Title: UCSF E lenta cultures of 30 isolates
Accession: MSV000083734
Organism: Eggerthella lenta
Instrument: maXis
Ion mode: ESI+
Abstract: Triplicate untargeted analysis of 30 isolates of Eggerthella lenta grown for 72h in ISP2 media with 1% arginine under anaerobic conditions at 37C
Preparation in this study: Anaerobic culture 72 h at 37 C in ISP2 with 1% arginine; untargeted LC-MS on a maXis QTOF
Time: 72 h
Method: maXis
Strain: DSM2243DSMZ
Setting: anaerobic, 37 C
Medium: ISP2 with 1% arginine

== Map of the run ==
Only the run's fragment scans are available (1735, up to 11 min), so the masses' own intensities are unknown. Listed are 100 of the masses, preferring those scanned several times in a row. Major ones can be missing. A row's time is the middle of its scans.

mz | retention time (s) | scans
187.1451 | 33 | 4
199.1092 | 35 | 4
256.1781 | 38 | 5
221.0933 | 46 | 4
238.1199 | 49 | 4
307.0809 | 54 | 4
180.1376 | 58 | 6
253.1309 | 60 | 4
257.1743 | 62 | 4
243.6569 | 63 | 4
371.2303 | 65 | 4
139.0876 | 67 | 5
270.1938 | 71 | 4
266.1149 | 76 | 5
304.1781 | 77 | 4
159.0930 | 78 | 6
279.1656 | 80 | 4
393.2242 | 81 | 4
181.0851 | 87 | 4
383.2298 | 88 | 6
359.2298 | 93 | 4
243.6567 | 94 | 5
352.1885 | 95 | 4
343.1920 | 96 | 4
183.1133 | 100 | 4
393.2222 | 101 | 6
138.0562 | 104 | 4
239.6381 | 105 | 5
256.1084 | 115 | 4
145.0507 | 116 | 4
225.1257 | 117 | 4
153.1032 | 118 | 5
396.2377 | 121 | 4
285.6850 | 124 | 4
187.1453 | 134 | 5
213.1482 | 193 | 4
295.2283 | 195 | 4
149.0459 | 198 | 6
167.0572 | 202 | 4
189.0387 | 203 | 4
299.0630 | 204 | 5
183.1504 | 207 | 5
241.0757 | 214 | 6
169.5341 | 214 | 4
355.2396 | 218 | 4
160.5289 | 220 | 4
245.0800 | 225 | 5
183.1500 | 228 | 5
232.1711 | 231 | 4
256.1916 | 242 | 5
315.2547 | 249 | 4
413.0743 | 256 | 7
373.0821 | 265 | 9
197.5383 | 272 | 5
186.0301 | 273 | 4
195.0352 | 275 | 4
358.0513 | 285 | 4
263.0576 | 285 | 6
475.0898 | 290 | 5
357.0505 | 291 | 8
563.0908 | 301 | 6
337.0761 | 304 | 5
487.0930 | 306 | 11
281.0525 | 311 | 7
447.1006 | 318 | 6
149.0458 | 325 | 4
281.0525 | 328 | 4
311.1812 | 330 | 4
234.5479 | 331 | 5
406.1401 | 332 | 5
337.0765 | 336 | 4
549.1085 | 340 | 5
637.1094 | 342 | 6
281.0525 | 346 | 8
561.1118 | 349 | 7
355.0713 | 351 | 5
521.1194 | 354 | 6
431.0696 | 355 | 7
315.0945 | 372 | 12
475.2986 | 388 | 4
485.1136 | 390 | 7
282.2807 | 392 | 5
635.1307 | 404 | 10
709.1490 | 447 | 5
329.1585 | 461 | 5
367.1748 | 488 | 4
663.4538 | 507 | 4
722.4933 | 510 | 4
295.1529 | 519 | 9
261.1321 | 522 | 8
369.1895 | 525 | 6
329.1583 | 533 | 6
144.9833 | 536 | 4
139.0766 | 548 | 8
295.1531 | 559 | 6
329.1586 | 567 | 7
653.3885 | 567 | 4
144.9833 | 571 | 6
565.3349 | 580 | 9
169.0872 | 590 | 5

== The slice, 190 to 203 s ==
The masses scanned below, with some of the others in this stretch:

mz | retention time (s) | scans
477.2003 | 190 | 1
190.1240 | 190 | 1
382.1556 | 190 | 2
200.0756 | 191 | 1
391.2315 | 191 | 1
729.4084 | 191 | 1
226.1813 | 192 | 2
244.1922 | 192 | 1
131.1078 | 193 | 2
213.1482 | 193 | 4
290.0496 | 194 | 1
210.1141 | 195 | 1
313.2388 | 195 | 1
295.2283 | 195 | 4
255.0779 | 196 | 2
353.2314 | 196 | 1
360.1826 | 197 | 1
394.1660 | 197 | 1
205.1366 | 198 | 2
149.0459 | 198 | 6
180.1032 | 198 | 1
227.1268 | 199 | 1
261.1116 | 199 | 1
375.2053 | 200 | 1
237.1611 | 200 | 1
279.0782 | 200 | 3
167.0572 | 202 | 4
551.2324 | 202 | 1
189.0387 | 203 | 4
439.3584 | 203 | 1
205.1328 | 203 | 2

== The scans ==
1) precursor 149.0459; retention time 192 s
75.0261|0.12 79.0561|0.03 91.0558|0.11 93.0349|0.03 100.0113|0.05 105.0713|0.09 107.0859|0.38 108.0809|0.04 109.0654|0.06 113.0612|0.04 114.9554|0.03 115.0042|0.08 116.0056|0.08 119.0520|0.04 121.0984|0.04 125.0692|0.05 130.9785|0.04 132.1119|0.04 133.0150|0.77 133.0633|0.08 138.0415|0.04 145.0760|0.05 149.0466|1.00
Best ion formula, uncertain: C6H13S2+. A better scan would help confirm this. Estimated probability 0.83.
Peak formulas, by exact mass: 75.0261: C3H7S+ loss of C3H6S; 133.0150: C5H9S2+ loss of CH4; 149.0466: precursor
Chance of each structure for C6H12S2 [M+H]+: Allyl propyl disulfide, C=CCSSCCC, p=0.20; 1-Propenyl propyl disulfide, CC=CSSCCC, p=0.09; none of these, p=0.71

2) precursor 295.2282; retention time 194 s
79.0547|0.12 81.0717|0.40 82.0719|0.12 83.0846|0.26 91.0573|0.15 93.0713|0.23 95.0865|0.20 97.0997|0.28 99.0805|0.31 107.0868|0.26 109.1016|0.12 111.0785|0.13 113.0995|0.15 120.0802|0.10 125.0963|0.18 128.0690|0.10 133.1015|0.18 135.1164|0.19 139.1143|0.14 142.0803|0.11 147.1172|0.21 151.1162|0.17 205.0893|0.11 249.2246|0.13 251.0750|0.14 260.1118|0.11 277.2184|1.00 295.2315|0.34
Neutral losses: H2O to 277.2184. Fragments with one fitting formula: 147.1172 C11H15+, 135.1164 C10H15+, 133.1015 C10H13+, 109.1016 C8H13+, 95.0865 C7H11+, 79.0547 C6H7+.

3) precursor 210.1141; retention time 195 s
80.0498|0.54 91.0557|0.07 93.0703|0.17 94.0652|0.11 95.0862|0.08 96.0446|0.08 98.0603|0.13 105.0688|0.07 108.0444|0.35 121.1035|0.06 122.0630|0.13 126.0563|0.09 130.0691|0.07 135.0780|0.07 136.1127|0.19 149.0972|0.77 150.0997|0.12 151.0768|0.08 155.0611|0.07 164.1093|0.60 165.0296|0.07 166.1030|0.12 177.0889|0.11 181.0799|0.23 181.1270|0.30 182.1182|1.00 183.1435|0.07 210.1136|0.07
Best ion formula, uncertain: C11H16NO3+. Estimated probability 0.58.
Peak formulas, by exact mass: 80.0498: C5H6N+ loss of C6H10O3; 93.0703: C7H9+ loss of C4H7NO3; 94.0652: C6H8N+ loss of C5H8O3; 95.0862: C7H11+ loss of C4H5NO3; 96.0446: C5H6NO+ loss of C6H10O2; 98.0603: C5H8NO+ loss of C6H8O2; 108.0444: C6H6NO+ loss of C5H10O2; 136.1127: C9H14N+ loss of C2H2O3; 149.0972: C10H13O+ loss of CH3NO2; 182.1182: C10H16NO2+ loss of CO; 210.1136: precursor

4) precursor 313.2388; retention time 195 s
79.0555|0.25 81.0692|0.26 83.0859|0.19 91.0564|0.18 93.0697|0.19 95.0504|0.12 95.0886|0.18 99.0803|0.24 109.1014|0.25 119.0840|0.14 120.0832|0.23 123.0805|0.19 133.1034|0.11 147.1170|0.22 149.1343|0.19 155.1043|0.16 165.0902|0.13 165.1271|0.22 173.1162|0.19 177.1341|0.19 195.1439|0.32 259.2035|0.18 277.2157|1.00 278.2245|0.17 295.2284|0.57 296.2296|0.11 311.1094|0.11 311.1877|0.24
The ion is C18H33O4+. Estimated probability 0.95.
Peak formulas, by exact mass: 81.0692: C6H9+; 83.0859: C6H11+; 93.0697: C7H9+; 99.0803: C6H11O+; 109.1014: C8H13+; 123.0805: C8H11O+ loss of C10H22O3; 147.1170: C11H15+; 165.1271: C11H17O+ loss of C7H16O3; 277.2157: C18H29O2+ loss of 2 H2O; 278.2245: C18H30O2+•; 295.2284: C18H31O3+ loss of H2O

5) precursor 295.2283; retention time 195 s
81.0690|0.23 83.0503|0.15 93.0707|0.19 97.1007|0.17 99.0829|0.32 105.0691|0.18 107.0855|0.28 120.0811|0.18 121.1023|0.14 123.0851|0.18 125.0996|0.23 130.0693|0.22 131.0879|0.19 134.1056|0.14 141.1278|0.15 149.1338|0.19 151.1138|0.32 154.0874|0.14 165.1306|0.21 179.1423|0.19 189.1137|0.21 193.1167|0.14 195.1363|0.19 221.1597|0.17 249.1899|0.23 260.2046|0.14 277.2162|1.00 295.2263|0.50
Fragments with one fitting formula: 121.1023 C9H13+, 107.0855 C8H11+, 97.1007 C7H13+, 93.0707 C7H9+, 83.0503 C5H7O+.

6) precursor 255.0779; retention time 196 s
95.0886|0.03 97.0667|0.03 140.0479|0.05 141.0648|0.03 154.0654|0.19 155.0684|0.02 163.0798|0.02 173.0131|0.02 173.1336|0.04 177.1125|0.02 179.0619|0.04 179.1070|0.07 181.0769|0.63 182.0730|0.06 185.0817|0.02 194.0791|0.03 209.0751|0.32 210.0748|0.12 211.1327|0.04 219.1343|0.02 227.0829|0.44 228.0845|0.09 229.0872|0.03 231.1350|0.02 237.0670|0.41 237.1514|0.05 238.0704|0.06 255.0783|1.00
C14H11N2O3+; most likely C14H10N2O3 as [M+H]+. No structure assigned. A better scan would help confirm this. Estimated probability 0.78.
Peak formulas, by exact mass: 154.0654: C11H8N+ loss of C3H3NO3; 181.0769: C12H9N2+ loss of C2H2O3; 227.0829: C13H11N2O2+ loss of CO; 237.0670: C14H9N2O2+ loss of H2O; 255.0783: precursor

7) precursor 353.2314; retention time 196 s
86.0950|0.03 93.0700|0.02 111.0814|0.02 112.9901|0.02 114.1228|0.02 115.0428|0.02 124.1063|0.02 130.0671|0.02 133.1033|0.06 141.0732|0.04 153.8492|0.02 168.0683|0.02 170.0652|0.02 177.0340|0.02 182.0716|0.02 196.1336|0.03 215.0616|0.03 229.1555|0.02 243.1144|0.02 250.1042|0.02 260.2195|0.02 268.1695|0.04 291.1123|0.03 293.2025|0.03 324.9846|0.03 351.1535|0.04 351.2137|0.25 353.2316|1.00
Fragments with one fitting formula: 111.0814 C7H11O+, 93.0700 C7H9+.

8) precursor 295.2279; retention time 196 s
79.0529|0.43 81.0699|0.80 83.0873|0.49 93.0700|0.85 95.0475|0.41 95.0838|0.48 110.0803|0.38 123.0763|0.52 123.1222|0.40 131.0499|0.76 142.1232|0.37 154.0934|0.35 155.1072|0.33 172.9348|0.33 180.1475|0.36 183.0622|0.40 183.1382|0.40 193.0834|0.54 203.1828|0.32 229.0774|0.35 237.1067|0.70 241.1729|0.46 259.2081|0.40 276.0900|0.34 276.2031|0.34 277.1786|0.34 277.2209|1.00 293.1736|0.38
The ion is C18H31O3+. Much of the strong signal is not assigned to this ion.

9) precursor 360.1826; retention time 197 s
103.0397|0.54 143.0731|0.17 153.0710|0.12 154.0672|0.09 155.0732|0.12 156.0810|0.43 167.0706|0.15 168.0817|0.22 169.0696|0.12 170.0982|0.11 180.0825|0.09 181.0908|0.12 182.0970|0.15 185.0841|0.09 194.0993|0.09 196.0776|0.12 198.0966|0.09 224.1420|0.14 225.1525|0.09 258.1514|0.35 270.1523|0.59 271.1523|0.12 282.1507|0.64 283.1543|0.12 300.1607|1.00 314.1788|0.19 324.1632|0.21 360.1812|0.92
C20H26NO5+; most likely C20H25NO5 as [M+H]+. No structure assigned. Estimated probability 0.94.
Peak formulas, by exact mass: 103.0397: C4H7O3+; 143.0731: C10H9N+•; 153.0710: C12H9+; 155.0732: C11H9N+•; 156.0810: C11H10N+; 167.0706: C9H11O3+ loss of C11H15NO2; 168.0817: C12H10N+ loss of C8H16O5; 182.0970: C13H12N+ loss of C7H14O5; 224.1420: C13H20O3+•; 282.1507: C18H20NO2+ loss of C2H6O3; 300.1607: C18H22NO3+ loss of C2H4O2; 360.1812: precursor

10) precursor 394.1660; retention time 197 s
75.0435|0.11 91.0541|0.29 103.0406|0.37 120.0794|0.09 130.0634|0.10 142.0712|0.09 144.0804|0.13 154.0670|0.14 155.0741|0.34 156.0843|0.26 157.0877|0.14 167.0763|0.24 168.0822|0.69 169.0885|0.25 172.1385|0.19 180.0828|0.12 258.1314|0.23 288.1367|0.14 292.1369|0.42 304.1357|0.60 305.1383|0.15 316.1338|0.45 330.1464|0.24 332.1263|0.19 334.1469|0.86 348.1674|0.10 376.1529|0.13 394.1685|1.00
Best ion formula, uncertain: C23H24NO5+. A better scan would help confirm this.

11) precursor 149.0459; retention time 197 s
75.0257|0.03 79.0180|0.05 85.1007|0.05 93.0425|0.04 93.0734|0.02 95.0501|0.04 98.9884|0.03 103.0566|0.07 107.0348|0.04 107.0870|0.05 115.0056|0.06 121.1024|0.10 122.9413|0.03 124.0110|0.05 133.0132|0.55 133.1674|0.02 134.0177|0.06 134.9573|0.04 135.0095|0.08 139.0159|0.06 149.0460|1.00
Best ion formula, uncertain: C6H13S2+. A better scan would help confirm this. Estimated probability 0.82.
Peak formulas, by exact mass: 75.0257: C3H7S+ loss of C3H6S; 85.1007: C6H13+ loss of S2; 133.0132: C5H9S2+ loss of CH4; 149.0460: precursor
Chance of each structure for C6H12S2 [M+H]+: Allyl propyl disulfide, C=CCSSCCC, p=0.20; 1-Propenyl propyl disulfide, CC=CSSCCC, p=0.09; none of these, p=0.71

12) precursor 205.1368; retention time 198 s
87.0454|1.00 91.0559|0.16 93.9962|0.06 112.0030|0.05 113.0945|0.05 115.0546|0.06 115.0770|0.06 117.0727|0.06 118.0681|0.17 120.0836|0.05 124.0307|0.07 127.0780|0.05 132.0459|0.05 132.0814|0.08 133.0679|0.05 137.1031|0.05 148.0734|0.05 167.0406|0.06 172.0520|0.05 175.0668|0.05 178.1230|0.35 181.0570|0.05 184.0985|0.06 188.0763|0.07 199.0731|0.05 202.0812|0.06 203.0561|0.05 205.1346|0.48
No confident match or formula.

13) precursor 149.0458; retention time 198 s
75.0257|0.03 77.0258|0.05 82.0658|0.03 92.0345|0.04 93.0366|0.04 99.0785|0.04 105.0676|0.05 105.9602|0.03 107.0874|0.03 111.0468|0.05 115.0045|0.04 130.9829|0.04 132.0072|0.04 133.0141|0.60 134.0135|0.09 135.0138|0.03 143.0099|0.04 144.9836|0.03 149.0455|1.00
Best ion formula, uncertain: C5H9O5+. A better scan would help confirm this. Estimated probability 0.89.
Peak formulas, by exact mass: 133.0141: C4H5O5+ loss of CH4; 149.0455: precursor

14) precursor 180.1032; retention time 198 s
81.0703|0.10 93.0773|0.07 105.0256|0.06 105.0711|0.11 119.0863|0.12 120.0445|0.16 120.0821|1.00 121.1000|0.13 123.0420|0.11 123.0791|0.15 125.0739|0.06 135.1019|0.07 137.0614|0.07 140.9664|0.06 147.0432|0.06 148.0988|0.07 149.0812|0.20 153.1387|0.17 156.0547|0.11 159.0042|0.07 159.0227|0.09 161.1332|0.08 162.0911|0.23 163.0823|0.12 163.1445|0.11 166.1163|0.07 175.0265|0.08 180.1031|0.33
Best ion formula, uncertain: C10H14NO2+.

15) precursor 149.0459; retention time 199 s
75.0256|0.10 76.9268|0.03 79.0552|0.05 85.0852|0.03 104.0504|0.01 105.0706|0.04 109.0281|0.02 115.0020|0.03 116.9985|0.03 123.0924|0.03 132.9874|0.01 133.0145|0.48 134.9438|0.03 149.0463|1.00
Best ion formula, uncertain: C6H13S2+. A better scan would help confirm this. Estimated probability 0.83.
Peak formulas, by exact mass: 75.0256: C3H7S+ loss of C3H6S; 79.0552: C6H7+; 133.0145: C5H9S2+ loss of CH4; 149.0463: precursor
Chance of each structure for C6H12S2 [M+H]+: Allyl propyl disulfide, C=CCSSCCC, p=0.20; 1-Propenyl propyl disulfide, CC=CSSCCC, p=0.09; none of these, p=0.71

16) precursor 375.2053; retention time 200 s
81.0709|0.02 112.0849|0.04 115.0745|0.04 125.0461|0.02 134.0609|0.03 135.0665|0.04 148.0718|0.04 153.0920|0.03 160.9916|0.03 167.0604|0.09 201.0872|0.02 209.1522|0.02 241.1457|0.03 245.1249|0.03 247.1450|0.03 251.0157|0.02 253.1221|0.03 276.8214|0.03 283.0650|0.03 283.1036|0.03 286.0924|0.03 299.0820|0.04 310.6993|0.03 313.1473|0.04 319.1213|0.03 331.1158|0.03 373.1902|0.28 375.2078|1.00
Best ion formula, uncertain: C22H28N2NaO2+. Another ion of the same compound would help confirm this.

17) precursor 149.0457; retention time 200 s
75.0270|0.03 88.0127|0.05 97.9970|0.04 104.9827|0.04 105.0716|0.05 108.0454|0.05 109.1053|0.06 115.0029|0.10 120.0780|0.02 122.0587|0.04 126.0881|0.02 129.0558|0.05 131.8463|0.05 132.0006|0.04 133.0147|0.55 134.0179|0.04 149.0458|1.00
Best ion formula, uncertain: C5H9O5+. A better scan would help confirm this.

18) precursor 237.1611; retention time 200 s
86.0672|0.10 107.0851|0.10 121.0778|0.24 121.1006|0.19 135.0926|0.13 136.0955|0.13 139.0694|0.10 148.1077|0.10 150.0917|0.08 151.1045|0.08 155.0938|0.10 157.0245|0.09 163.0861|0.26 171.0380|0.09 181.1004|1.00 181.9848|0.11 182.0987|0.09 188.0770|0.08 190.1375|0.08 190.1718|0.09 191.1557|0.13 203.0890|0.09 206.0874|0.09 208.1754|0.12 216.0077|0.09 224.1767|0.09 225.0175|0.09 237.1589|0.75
Best ion formula, uncertain: C13H21N2O2+.

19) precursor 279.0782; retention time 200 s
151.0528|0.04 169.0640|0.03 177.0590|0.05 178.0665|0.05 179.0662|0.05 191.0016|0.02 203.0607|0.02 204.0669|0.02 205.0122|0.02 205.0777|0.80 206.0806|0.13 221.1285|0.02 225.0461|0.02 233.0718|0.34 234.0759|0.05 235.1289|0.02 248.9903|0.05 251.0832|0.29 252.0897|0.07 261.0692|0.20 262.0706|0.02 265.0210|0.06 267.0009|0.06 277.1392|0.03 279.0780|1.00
The ion is C16H11N2O3+. A better scan would help confirm this.

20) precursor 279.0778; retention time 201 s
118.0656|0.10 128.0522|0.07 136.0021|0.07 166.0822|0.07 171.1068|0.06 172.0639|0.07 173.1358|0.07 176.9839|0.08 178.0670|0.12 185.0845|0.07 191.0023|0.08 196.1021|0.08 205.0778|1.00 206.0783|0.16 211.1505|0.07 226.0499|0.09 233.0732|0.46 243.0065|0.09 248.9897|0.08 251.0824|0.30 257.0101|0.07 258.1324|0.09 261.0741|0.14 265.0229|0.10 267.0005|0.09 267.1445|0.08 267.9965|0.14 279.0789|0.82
The ion is C16H11N2O3+. A better scan would help confirm this.

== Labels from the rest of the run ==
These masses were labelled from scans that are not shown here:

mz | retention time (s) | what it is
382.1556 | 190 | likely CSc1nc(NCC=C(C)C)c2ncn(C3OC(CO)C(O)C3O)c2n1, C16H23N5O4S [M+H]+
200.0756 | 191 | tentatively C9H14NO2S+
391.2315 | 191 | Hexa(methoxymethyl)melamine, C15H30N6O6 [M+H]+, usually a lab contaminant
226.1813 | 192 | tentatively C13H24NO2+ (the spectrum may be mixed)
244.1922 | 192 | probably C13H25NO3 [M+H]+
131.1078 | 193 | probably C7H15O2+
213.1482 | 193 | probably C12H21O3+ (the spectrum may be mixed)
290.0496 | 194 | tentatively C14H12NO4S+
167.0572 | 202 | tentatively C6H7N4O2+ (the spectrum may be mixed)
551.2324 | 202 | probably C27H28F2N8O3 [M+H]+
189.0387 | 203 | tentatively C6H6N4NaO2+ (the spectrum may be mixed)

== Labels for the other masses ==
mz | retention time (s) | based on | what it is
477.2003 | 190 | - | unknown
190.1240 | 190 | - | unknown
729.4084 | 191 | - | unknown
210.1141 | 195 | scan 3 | tentatively C11H16NO3+
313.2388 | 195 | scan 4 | C18H33O4+
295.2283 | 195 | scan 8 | probably C18H31O3+ (the spectrum may be mixed)
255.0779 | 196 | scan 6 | probably C14H10N2O3 [M+H]+
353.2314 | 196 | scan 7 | unknown
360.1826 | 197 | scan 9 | probably C20H25NO5 [M+H]+
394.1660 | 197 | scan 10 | tentatively C23H24NO5+
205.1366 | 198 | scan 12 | unknown
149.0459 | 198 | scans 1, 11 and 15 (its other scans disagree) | tentatively C6H13S2+
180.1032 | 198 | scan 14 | tentatively C10H14NO2+
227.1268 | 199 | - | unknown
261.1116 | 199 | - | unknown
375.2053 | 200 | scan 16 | tentatively C22H28N2NaO2+
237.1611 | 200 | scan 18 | tentatively C13H21N2O2+
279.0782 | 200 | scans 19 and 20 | probably C16H11N2O3+
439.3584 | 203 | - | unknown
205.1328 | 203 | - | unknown